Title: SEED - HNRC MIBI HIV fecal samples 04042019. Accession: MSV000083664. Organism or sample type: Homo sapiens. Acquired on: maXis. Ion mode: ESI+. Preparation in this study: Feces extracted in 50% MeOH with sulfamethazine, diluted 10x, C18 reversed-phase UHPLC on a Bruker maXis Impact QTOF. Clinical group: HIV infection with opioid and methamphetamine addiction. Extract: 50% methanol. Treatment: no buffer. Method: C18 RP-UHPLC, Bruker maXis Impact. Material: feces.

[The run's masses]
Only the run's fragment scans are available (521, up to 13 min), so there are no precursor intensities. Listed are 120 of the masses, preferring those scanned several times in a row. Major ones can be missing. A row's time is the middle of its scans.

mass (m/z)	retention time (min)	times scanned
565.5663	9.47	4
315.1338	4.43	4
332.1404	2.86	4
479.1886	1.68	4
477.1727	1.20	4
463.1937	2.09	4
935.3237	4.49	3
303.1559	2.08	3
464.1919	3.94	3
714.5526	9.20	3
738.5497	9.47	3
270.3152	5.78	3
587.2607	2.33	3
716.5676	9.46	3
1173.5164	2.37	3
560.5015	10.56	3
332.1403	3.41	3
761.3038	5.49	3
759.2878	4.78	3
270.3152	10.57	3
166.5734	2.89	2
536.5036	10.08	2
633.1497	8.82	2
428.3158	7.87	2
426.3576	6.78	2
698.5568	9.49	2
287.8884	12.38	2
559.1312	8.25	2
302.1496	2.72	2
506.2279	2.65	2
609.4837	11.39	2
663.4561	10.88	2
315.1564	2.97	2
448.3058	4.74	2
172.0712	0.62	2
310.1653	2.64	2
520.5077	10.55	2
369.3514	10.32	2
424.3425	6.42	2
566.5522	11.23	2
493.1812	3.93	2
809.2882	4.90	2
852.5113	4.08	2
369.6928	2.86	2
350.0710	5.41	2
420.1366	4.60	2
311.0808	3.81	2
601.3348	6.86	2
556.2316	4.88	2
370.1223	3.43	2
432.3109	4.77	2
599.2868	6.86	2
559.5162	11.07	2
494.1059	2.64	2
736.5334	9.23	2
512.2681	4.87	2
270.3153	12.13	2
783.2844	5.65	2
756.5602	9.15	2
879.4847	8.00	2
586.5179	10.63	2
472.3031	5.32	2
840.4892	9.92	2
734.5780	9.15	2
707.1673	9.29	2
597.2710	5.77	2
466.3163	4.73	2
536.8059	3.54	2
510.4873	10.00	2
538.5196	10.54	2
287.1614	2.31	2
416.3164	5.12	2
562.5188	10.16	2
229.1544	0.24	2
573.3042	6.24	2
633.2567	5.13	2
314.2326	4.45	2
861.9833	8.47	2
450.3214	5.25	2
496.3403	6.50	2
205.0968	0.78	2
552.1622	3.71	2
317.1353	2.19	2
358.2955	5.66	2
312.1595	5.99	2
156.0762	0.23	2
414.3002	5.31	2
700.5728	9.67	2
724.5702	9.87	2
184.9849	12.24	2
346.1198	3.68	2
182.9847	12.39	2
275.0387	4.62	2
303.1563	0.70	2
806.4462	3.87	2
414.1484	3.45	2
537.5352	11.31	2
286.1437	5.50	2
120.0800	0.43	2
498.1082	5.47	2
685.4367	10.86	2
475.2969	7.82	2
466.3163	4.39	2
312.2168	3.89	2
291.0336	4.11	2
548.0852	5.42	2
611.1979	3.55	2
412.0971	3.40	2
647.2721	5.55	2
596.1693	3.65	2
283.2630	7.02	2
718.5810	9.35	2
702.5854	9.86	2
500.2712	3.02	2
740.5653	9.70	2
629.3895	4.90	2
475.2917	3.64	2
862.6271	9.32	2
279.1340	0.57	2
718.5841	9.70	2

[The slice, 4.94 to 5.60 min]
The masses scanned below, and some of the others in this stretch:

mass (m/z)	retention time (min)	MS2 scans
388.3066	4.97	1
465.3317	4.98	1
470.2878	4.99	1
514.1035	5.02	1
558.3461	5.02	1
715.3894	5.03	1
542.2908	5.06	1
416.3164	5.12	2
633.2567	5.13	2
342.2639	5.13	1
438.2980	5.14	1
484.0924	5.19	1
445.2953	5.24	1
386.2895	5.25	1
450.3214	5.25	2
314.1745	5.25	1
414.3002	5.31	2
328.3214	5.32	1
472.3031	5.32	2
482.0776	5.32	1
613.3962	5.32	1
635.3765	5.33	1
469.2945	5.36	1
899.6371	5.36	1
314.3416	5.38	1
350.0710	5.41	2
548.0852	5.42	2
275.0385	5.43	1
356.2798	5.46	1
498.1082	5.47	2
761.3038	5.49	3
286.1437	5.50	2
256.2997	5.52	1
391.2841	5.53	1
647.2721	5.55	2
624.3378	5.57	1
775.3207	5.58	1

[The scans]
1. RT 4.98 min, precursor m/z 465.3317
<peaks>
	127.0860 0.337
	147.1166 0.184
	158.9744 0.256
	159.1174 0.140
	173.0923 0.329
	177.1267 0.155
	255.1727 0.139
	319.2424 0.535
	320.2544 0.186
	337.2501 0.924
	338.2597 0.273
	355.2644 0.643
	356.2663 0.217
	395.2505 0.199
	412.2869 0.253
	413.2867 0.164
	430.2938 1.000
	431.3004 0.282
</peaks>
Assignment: Tentatively 7-oxo-glycolithocholate, CC(CCC(=O)NCC(=O)O)C1CCC2C3C(=O)CC4CC(O)CCC4(C)C3CCC12C (C26H41NO5, [M+NH4]+). Estimated probability 0.52. Likely class: Steroids and steroid derivatives.
Fragment ions:
- 431.3004 C26H41NO4+•
- 430.2938 C26H40NO4+ (loss of H2O + NH3)
- 395.2505 C21H35N2O5+ (loss of C5H10)
- 338.2597 C24H34O+•
- 337.2501 C24H33O+
- 319.2424 C24H31+
- 255.1727 C18H23O+
- 177.1267 C12H17O+
- 173.0923 C7H13N2O3+
- 147.1166 C11H15+
- 127.0860 C6H11N2O+
Candidates for C26H41NO5 [M+NH4]+, with the chance of each:
- 7-oxo-glycolithocholate, CC(CCC(=O)NCC(=O)O)C1CCC2C3C(=O)CC4CC(O)CCC4(C)C3CCC12C 0.52
- other 0.48

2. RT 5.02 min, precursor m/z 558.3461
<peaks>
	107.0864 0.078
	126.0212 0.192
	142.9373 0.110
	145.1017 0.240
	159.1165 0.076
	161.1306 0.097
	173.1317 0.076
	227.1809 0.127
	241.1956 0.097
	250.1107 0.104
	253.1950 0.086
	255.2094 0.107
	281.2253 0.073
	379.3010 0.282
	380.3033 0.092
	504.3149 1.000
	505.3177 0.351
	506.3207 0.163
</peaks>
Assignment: Ion formula C29H52NO7S+; adduct and structure open.

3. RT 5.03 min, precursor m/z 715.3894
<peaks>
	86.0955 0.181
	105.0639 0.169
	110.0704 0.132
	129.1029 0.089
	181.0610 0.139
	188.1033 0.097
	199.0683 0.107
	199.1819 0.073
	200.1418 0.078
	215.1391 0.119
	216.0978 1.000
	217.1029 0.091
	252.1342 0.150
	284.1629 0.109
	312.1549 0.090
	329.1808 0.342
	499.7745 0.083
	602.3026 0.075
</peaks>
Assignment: By mass alone: 110.0704 C5H8N3+, 86.0955 C5H12N+.

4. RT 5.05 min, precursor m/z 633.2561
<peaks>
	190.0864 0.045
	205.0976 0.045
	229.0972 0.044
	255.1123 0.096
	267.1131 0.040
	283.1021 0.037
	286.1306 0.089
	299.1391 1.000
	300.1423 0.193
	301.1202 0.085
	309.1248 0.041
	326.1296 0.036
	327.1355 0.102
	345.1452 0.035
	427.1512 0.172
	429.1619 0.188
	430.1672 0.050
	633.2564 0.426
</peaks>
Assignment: Ion formula probably C33H37N4O9+. Estimated probability 0.66.
Fragment ions:
- 633.2564 C33H37N4O9+ (precursor)
- 427.1512 C27H23O5+
- 301.1202 C21H17O2+
- 299.1391 C17H19N2O3+
- 255.1123 C15H15N2O2+
- 229.0972 C13H13N2O2+
- 190.0864 C11H12NO2+

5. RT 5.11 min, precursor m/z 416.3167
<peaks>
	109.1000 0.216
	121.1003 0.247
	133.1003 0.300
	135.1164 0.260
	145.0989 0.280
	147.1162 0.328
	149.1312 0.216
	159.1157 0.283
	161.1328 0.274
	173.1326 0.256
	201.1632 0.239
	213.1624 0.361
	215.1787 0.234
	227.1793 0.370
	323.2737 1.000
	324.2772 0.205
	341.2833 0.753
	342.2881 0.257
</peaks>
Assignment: Likely Glycolithocholic acid, CC(CCC(=O)NCC(=O)O)C1CCC2C3CCC4CC(O)CCC4(C)C3CCC12C or a close isomer (C26H43NO4, [M+H-H2O]+). Estimated probability 0.89.
Fragment ions:
- 341.2833 C24H37O+ (loss of C2H5NO2)
- 323.2737 C24H35+ (loss of C2H7NO3)
- 227.1793 C17H23+
- 215.1787 C16H23+
- 213.1624 C16H21+
- 201.1632 C15H21+
- 173.1326 C13H17+
- 161.1328 C12H17+
- 159.1157 C12H15+
- 149.1312 C11H17+
- 147.1162 C11H15+
- 135.1164 C10H15+
- 133.1003 C10H13+
- 121.1003 C9H13+
- 109.1000 C8H13+
Candidates, with the chance of each:
- Glycolithocholic acid, CC(CCC(=O)NCC(=O)O)C1CCC2C3CCC4CC(O)CCC4(C)C3CCC12C as [M+H-H2O]+ 0.21
- CC(CCC(=O)NCC(=O)O)C1CCC2C3CCC4CC=CCC4(C)C3CCC12C as [M+H]+ (in silico) 0.03
- other 0.76

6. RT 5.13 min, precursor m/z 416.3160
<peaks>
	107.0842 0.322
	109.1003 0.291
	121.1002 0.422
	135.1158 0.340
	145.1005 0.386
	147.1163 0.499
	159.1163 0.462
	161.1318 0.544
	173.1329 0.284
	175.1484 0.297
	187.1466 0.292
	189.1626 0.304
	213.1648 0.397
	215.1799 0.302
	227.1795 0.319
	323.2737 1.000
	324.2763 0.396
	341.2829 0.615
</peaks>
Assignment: Ion formula C26H42NO3+; adduct and structure open. Estimated probability 1.00. Likely class: Steroids and steroid derivatives.
Fragment ions:
- 341.2829 C24H37O+ (loss of C2H5NO2)
- 227.1795 C17H23+
- 189.1626 C14H21+
- 187.1466 C14H19+
- 175.1484 C13H19+
- 161.1318 C12H17+
- 159.1163 C12H15+
- 147.1163 C11H15+
- 145.1005 C11H13+
- 135.1158 C10H15+
- 121.1002 C9H13+
- 109.1003 C8H13+
- 107.0842 C8H11+

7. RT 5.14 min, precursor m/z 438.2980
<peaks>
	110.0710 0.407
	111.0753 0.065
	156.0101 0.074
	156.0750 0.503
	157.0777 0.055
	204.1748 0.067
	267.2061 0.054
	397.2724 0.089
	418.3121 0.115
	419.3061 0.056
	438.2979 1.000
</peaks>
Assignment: Ion formula C26H41NNaO3+; adduct and structure open. Another ion of the same compound would help confirm this.

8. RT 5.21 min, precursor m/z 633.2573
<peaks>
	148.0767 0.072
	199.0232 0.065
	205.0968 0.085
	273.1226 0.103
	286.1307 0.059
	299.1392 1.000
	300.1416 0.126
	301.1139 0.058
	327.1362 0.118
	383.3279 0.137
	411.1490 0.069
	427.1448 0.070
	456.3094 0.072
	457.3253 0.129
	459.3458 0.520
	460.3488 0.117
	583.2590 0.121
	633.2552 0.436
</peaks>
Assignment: Ion formula probably C33H37N4O9+. This spectrum alone may not be enough to confirm it. Estimated probability 0.66.
Fragment ions:
- 633.2552 C33H37N4O9+ (precursor)
- 427.1448 C17H23N4O9+
- 411.1490 C17H23N4O8+
- 327.1362 C23H19O2+
- 301.1139 C11H17N4O6+
- 299.1392 C17H19N2O3+
- 273.1226 C15H17N2O3+
- 205.0968 C11H13N2O2+
- 199.0232 C8H7O6+

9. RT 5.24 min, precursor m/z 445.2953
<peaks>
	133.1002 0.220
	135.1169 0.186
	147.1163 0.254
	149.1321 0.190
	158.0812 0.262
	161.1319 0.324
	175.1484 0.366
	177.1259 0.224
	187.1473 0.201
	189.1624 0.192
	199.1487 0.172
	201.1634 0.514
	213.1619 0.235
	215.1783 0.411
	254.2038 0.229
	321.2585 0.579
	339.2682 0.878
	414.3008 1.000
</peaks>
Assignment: By mass alone: 161.1319 C12H17+, 158.0812 C7H12NO3+, 149.1321 C11H17+, 147.1163 C11H15+, 135.1169 C10H15+, 133.1002 C10H13+.

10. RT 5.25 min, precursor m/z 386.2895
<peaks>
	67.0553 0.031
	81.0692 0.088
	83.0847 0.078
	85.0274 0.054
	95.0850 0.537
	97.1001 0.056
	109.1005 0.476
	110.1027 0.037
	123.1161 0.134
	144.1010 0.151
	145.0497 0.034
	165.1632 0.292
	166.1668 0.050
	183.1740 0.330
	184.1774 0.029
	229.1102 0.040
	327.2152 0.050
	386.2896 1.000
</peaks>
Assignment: Ion C21H40NO5+, likely [M+H]+ of C21H39NO5; structure open. Estimated probability 0.85.
Fragment ions:
- 386.2896 C21H40NO5+ (precursor)
- 327.2152 C18H31O5+ (loss of C3H9N)
- 183.1740 C12H23O+
- 165.1632 C12H21+
- 145.0497 C6H9O4+
- 144.1010 C7H14NO2+
- 123.1161 C9H15+
- 109.1005 C8H13+
- 97.1001 C7H13+
- 95.0850 C7H11+
- 85.0274 C4H5O2+
- 83.0847 C6H11+
- 81.0692 C6H9+

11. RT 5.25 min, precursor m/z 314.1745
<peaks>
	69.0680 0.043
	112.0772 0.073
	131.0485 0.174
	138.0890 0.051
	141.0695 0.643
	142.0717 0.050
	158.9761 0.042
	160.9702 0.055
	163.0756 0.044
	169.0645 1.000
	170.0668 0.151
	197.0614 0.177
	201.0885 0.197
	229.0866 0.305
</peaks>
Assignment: Formula candidates: C19H24NO3+, score 0.89. Under C19H24NO3+: fragments: 169.0645 C12H9O+, 163.0756 C10H11O2+, 141.0695 C11H9+, 131.0485 C9H7O+.

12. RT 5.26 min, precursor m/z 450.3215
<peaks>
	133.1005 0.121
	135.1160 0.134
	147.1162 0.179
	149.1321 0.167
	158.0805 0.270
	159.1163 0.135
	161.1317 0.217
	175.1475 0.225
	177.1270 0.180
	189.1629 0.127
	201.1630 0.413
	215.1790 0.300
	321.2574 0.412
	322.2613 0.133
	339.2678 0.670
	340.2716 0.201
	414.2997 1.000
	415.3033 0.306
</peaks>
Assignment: Putatively Glycoursodeoxycholic acid (C26H43NO5, [M+H]+): CC(CCC(=O)NCC(=O)O)C1CCC2C3C(O)CC4CC(O)CCC4(C)C3CCC12C Alternative with the same formula: glycodeoxycholic acid (CC(CCC(=O)NCC(=O)O)C1CCC2C3CCC4CC(O)CCC4(C)C3CC(O)C12C).
Fragment ions:
- 414.2997 C26H40NO3+ (loss of 2 H2O)
- 339.2678 C24H35O+
- 321.2574 C24H33+
- 215.1790 C16H23+
- 201.1630 C15H21+
- 189.1629 C14H21+
- 177.1270 C12H17O+
- 175.1475 C13H19+
- 161.1317 C12H17+
- 159.1163 C12H15+
- 158.0805 C7H12NO3+
- 149.1321 C11H17+
- 147.1162 C11H15+
- 135.1160 C10H15+
- 133.1005 C10H13+

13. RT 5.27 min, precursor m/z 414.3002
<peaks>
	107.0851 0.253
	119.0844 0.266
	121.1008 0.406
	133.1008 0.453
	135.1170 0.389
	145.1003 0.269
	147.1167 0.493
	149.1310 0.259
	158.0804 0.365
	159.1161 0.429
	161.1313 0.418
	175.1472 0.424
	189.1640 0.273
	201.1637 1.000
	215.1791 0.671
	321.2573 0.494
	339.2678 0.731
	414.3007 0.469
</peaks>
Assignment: Comes out with scan 12, and the two masses fit one molecule, C26H43NO5, as [M+H]+ there and [M+H-2H2O]+ here. That would make the ion C26H40NO3+.
Fragment ions:
- 414.3007 C26H40NO3+ (precursor)
- 339.2678 C24H35O+ (loss of C2H5NO2)
- 321.2573 C24H33+ (loss of C2H7NO3)
- 215.1791 C16H23+
- 201.1637 C15H21+
- 189.1640 C14H21+
- 175.1472 C13H19+
- 161.1313 C12H17+
- 159.1161 C12H15+
- 158.0804 C7H12NO3+
- 149.1310 C11H17+
- 147.1167 C11H15+
- 145.1003 C11H13+
- 135.1170 C10H15+
- 133.1008 C10H13+
- 121.1008 C9H13+
- 119.0844 C9H11+
- 107.0851 C8H11+

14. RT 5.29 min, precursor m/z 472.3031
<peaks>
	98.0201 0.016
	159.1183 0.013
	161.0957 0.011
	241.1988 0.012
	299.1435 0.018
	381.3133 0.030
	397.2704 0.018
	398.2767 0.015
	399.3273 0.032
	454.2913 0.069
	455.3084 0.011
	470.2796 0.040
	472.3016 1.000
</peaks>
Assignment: Comes out with scan 12, and the two masses fit one molecule, C26H43NO5, as [M+H]+ there and [M+Na]+ here. Going by this scan only: [M+Na]+ of C26H43NO5; a weak lead is glycodeoxycholic acid, CC(CCC(=O)NCC(=O)O)C1CCC2C3CCC4CC(O)CCC4(C)C3CC(O)C12C or something close to it.

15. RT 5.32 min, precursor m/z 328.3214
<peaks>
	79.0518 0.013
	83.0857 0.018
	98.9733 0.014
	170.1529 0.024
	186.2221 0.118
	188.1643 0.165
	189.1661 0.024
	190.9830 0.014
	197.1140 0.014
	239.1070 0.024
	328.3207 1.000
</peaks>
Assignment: Ion formula C20H42NO2+; adduct and structure open. A better scan would help confirm this. Estimated probability 0.97.
Fragment ions:
- 328.3207 C20H42NO2+ (precursor)
- 188.1643 C10H22NO2+
- 170.1529 C10H20NO+
- 83.0857 C6H11+

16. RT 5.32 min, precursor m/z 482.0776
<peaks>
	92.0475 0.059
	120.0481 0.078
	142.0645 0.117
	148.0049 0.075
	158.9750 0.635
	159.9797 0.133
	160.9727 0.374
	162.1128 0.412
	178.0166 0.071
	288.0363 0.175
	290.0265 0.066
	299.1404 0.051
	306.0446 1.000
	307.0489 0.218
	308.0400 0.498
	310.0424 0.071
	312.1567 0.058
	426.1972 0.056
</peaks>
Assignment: Mass differences fit C6H8O6 to 306.0446. By mass alone: 142.0645 C10H8N+.

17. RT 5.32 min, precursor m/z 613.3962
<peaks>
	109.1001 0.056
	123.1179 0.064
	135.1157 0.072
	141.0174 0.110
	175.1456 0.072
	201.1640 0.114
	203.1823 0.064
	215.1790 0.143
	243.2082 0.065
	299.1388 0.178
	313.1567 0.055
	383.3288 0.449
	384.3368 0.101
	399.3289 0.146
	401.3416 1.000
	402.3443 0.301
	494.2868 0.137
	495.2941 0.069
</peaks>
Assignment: Ion C33H57O10+, likely [M+H]+ of C33H56O10; structure open. A better scan would help confirm this. Estimated probability 0.78.
Fragment ions:
- 495.2941 C27H43O8+
- 494.2868 C27H42O8+•
- 401.3416 C27H45O2+
- 384.3368 C27H44O+•
- 383.3288 C27H43O+
- 313.1567 C23H21O+
- 215.1790 C16H23+
- 201.1640 C15H21+
- 141.0174 C6H5O4+
- 135.1157 C10H15+
- 109.1001 C8H13+
Candidates for C33H56O10 [M+H]+, with the chance of each:
- cholestane-3,7,12,25-tetrol-3-glucuronide, CC(CCCC(C)(C)O)C1CCC2C3C(O)CC4CC(OC5OC(C(=O)O)C(O)C(O)C5O)CCC4(C)C3CC(O)C12C 0.33
- CC(C)CC(CC(C)C1CCC2C3C(O)CC4CC(O)CCC4(C)C3CC(O)C12C)OC1OC(C(=O)O)C(O)C(O)C1O 0.04
- other 0.63

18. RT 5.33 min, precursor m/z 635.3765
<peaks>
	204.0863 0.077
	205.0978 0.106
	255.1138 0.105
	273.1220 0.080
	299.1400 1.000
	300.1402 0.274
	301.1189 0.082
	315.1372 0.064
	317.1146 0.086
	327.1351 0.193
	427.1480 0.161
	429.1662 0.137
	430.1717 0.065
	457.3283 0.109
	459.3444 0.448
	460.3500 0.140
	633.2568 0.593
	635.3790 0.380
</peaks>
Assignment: Comes out with scan 17, and together they fit one molecule, C33H56O10, as [M+H]+ there and [M+Na]+ here. So this ion is probably C33H56NaO10+.
Fragment ions:
- 635.3790 C33H56NaO10+ (precursor)
- 315.1372 C22H19O2+

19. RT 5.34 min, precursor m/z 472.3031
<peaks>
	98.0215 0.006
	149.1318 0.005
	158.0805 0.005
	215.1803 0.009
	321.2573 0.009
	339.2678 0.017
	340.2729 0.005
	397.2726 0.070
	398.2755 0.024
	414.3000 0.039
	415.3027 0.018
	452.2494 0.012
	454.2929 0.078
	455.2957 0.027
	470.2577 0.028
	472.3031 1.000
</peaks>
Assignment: Appears at about the same time as scan 12, and the two masses fit one molecule, C26H43NO5, as [M+H]+ there and [M+Na]+ here. Going by this scan only: Tentatively glycodeoxycholic acid, CC(CCC(=O)NCC(=O)O)C1CCC2C3CCC4CC(O)CCC4(C)C3CC(O)C12C (C26H43NO5, [M+Na]+). Estimated probability 0.62.
Fragment ions:
- 472.3031 C26H43NNaO5+ (precursor)
- 454.2929 C26H41NNaO4+ (loss of H2O)
- 414.3000 C26H40NO3+
- 397.2726 C26H37O3+
- 339.2678 C24H35O+
- 321.2573 C24H33+
- 158.0805 C7H12NO3+
- 149.1318 C11H17+
- 98.0215 C2H5NNaO2+
Candidates for C26H43NO5 [M+Na]+, with the chance of each:
- glycodeoxycholic acid, CC(CCC(=O)NCC(=O)O)C1CCC2C3CCC4CC(O)CCC4(C)C3CC(O)C12C 0.62
- CC(CCC(=O)NCC(=O)O)C1CCC2C3C(O)CC4CCCCC4(C)C3CC(O)C12C (in silico) 0.03
- other 0.35

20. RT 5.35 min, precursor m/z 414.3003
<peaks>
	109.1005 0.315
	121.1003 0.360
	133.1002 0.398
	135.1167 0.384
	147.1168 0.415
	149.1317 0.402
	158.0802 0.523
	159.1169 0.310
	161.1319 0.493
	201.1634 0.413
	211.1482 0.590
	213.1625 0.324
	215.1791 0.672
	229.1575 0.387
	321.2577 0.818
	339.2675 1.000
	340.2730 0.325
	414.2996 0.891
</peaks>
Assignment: Appears at about the same time as scan 12, and the two masses fit one molecule, C26H43NO5, as [M+H]+ there and [M+H-2H2O]+ here. So this ion is probably C26H40NO3+.
Fragment ions:
- 414.2996 C26H40NO3+ (precursor)
- 339.2675 C24H35O+ (loss of C2H5NO2)
- 321.2577 C24H33+ (loss of C2H7NO3)
- 229.1575 C16H21O+
- 215.1791 C16H23+
- 213.1625 C16H21+
- 211.1482 C16H19+
- 201.1634 C15H21+
- 161.1319 C12H17+
- 159.1169 C12H15+
- 158.0802 C7H12NO3+
- 149.1317 C11H17+
- 147.1168 C11H15+
- 135.1167 C10H15+
- 133.1002 C10H13+
- 121.1003 C9H13+
- 109.1005 C8H13+

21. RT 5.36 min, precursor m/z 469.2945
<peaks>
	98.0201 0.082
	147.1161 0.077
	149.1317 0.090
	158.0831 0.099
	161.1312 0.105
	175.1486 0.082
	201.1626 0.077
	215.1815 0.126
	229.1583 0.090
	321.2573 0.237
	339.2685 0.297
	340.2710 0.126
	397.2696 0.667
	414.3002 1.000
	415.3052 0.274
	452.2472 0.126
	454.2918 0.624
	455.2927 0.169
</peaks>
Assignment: By mass alone: 161.1312 C12H17+, 149.1317 C11H17+, 147.1161 C11H15+.

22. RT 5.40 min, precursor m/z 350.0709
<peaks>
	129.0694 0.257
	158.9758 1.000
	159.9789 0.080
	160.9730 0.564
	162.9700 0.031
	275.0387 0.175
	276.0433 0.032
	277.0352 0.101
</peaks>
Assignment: Ion formula C18H18Cl2NO2+; adduct and structure open. Estimated probability 1.00.
Fragment ions:
- 275.0387 C16H13Cl2+ (loss of C2H5NO2)
- 158.9758 C7H5Cl2+
- 129.0694 C10H9+

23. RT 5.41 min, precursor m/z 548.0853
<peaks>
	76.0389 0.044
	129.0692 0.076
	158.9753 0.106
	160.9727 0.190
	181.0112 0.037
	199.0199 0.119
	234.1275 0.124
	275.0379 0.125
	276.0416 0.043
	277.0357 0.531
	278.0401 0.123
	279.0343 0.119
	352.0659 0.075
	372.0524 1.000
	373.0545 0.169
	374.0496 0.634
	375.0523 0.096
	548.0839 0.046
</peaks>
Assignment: Mass differences fit C6H8O6 to 372.0524. By mass alone: 129.0692 C10H9+.

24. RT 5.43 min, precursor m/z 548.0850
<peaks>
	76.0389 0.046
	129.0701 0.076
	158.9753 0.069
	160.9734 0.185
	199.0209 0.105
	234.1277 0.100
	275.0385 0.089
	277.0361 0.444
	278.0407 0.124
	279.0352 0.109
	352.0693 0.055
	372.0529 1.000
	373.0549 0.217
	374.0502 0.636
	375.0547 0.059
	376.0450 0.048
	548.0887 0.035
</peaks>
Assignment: Mass differences fit C6H8O6 to 372.0529. By mass alone: 129.0701 C10H9+.

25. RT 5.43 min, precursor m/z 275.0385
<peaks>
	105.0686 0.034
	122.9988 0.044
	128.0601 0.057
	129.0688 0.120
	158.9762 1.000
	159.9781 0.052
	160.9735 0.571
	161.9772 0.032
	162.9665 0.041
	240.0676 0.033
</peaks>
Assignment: Ion formula probably C16H13Cl2+. Estimated probability 0.65.
Fragment ions:
- 158.9762 C7H5Cl2+
- 129.0688 C10H9+
- 122.9988 C7H4Cl+

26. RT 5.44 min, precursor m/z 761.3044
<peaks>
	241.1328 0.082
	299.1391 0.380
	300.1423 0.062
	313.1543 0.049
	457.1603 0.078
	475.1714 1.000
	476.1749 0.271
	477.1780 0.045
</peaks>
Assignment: Ion C39H45N4O12+, likely [M+H]+ of C39H44N4O12; structure open. Estimated probability 0.89.
Fragment ions:
- 457.1603 C23H25N2O8+
- 313.1543 C18H21N2O3+
- 299.1391 C17H19N2O3+
- 241.1328 C15H17N2O+
Candidates for C39H44N4O12 [M+H]+, with the chance of each:
- Bilirubin glucuronide, C=CC1=C(C)C(=Cc2[nH]c(Cc3[nH]c(C=C4NC(=O)C(C)=C4C=C)c(C)c3CCC(=O)O)c(CCC(=O)OC3OC(C(=O)O)C(O)C(O)C3O)c2C)NC1=O 0.22
- mono(glucosyluronic acid)bilirubin, C=CC1=C(C)C(=Cc2[nH]c(Cc3[nH]c(C=C4NC(=O)C(C)=C4C=C)c(C)c3CCC(=O)OC3OC(C(=O)O)C(O)C(O)C3O)c(CCC(=O)O)c2C)NC1=O 0.13
- C=CC1=C(C)C(=Cc2[nH]c(Cc3[nH]c(C=C4NC(=O)C(C)=C4C=C)c(C)c3CCC(=O)O)c(CCC(=O)OC3C(O)OC(C(=O)O)C(O)C3O)c2C)NC1=O 0.12
- C=CC1=C(C)C(=Cc2[nH]c(Cc3[nH]c(C=C4NC(=O)C(C)=C4C=C)c(C)c3CCC(=O)OC3C(O)C(O)OC(C(=O)O)C3O)c(CCC(=O)O)c2C)NC1=O 0.04
- C=CC1=C(C)C(=Cc2[nH]c(Cc3[nH]c(C=C4NC(=O)C(C)=C4C=C)c(C)c3CCC(=O)O)c(CCC(=O)OC3C(O)C(O)OC(C(=O)O)C3O)c2C)NC1=O 0.03
- other 0.46

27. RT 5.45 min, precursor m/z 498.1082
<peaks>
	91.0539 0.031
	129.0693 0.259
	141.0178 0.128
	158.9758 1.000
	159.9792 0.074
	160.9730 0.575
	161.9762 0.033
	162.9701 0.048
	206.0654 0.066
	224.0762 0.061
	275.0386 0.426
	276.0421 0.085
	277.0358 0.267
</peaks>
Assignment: Ion formula probably C23H26Cl2NO7+. Estimated probability 0.59.
Fragment ions:
- 275.0386 C16H13Cl2+
- 224.0762 C7H14NO7+
- 206.0654 C7H12NO6+
- 162.9701 C6H5Cl2O+
- 158.9758 C7H5Cl2+
- 141.0178 C6H5O4+
- 129.0693 C10H9+

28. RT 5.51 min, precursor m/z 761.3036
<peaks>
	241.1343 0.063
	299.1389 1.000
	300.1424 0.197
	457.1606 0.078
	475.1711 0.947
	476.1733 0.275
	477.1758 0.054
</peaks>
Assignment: [M+H]+ of C39H44N4O12; a weak lead is Bilirubin glucuronide, C=CC1=C(C)C(=Cc2[nH]c(Cc3[nH]c(C=C4NC(=O)C(C)=C4C=C)c(C)c3CCC(=O)O)c(CCC(=O)OC3OC(C(=O)O)C(O)C(O)C3O)c2C)NC1=O or something close to it. Estimated probability 0.53.
Fragment ions:
- 299.1389 C17H19N2O3+
Candidates for C39H44N4O12 [M+H]+, with the chance of each:
- Bilirubin glucuronide, C=CC1=C(C)C(=Cc2[nH]c(Cc3[nH]c(C=C4NC(=O)C(C)=C4C=C)c(C)c3CCC(=O)O)c(CCC(=O)OC3OC(C(=O)O)C(O)C(O)C3O)c2C)NC1=O 0.23
- mono(glucosyluronic acid)bilirubin, C=CC1=C(C)C(=Cc2[nH]c(Cc3[nH]c(C=C4NC(=O)C(C)=C4C=C)c(C)c3CCC(=O)OC3OC(C(=O)O)C(O)C(O)C3O)c(CCC(=O)O)c2C)NC1=O 0.21
- C=CC1=C(C)C(=Cc2[nH]c(Cc3[nH]c(C=C4NC(=O)C(C)=C4C=C)c(C)c3CCC(=O)O)c(CCC(=O)OC3C(O)C(O)OC(C(=O)O)C3O)c2C)NC1=O 0.03
- C=CC1=C(C)C(=Cc2[nH]c(Cc3[nH]c(C=C4NC(=O)C(C)=C4C=C)c(C)c3CCC(=O)O)c(CCC(=O)OC3C(O)OC(C(=O)O)C(O)C3O)c2C)NC1=O 0.03
- other 0.50

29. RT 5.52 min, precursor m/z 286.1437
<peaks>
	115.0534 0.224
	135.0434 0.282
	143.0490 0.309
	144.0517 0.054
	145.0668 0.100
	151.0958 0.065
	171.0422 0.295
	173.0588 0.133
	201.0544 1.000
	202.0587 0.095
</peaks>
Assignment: Neutral formula C17H19NO3 ([M+H]+); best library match Piperine, SMILES O=C(C=CC=Cc1ccc2c(c1)OCO2)N1CCCCC1.
Fragment ions:
- 201.0544 C12H9O3+ (piece *C(=O)C=CC=Cc1ccc2c(c1)OCO2)
- 173.0588 C11H9O2+ (piece *C=CC=Cc1ccc2c(c1)OCO2)
- 143.0490 C10H7O+
- 135.0434 C8H7O2+
- 115.0534 C9H7+

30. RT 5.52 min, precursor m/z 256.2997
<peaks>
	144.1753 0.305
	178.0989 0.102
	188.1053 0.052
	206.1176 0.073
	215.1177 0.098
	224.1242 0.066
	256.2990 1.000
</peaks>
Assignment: Ion formula probably C17H38N+.

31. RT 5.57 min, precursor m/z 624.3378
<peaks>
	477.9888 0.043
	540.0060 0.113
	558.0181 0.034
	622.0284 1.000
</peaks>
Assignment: Ion formula probably C32H50NO11+. This spectrum alone may not be enough to confirm it. Much of the strong signal is not assigned to this ion.

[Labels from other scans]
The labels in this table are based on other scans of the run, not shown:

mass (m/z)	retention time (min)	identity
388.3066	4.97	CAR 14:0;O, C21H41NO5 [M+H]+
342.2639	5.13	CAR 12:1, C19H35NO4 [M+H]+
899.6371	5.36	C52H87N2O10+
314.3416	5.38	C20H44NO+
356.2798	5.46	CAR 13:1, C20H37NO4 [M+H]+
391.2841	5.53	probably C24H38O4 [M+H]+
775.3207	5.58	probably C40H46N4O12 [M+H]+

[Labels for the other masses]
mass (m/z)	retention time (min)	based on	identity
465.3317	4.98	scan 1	tentatively 7-oxo-glycolithocholate, C26H41NO5 [M+NH4]+
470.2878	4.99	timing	probably [M+Na]+ of the molecule that gives 465.3317 (tentatively 7-oxo-glycolithocholate)
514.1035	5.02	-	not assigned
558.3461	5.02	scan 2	probably C29H52NO7S+
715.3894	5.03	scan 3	not assigned
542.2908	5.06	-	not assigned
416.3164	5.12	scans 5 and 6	likely Glycolithocholic acid or an isomer, C26H43NO4 [M+H-H2O]+
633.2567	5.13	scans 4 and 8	tentatively C33H37N4O9+
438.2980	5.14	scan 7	probably C26H41NNaO3+
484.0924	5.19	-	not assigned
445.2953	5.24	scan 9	not assigned
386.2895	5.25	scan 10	probably C21H39NO5 [M+H]+
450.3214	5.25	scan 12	putatively Glycoursodeoxycholic acid or an isomer, C26H43NO5 [M+H]+
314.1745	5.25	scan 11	not assigned
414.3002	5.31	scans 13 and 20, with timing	probably [M+H-2H2O]+ of the molecule that gives 450.3214 (putatively Glycoursodeoxycholic acid or an isomer)
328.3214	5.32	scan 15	probably C20H42NO2+
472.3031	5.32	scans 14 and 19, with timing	tentatively glycodeoxycholic acid or an isomer, C26H43NO5 [M+Na]+, though it may just be [M+Na]+ of the molecule that gives 450.3214 (putatively Glycoursodeoxycholic acid or an isomer)
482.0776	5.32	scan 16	not assigned
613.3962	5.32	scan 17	probably C33H56O10 [M+H]+
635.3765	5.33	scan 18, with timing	probably [M+Na]+ of the molecule that gives 613.3962 (C33H56O10)
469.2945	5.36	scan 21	not assigned
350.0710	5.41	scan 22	C18H18Cl2NO2+
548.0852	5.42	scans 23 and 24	not assigned
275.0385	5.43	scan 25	tentatively C16H13Cl2+
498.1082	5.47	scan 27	tentatively C23H26Cl2NO7+
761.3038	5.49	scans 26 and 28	tentatively Bilirubin glucuronide or an isomer, C39H44N4O12 [M+H]+
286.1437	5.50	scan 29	putatively Piperine, C17H19NO3 [M+H]+
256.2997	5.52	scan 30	tentatively C17H38N+
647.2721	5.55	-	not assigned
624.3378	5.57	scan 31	tentatively C32H50NO11+ (the spectrum may be mixed)

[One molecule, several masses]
- At 4.98 min, 2 masses probably come from one molecule, tentatively 7-oxo-glycolithocholate (C26H41NO5): 465.3317 [M+NH4]+ and 470.2878 [M+Na]+.
- At 5.25 min, 2 masses probably come from one molecule, putatively Glycoursodeoxycholic acid or an isomer (C26H43NO5): 450.3214 [M+H]+ and 414.3002 [M+H-2H2O]+.
- At 5.32 min, 2 masses probably come from one molecule, C33H56O10: 613.3962 [M+H]+ and 635.3765 [M+Na]+.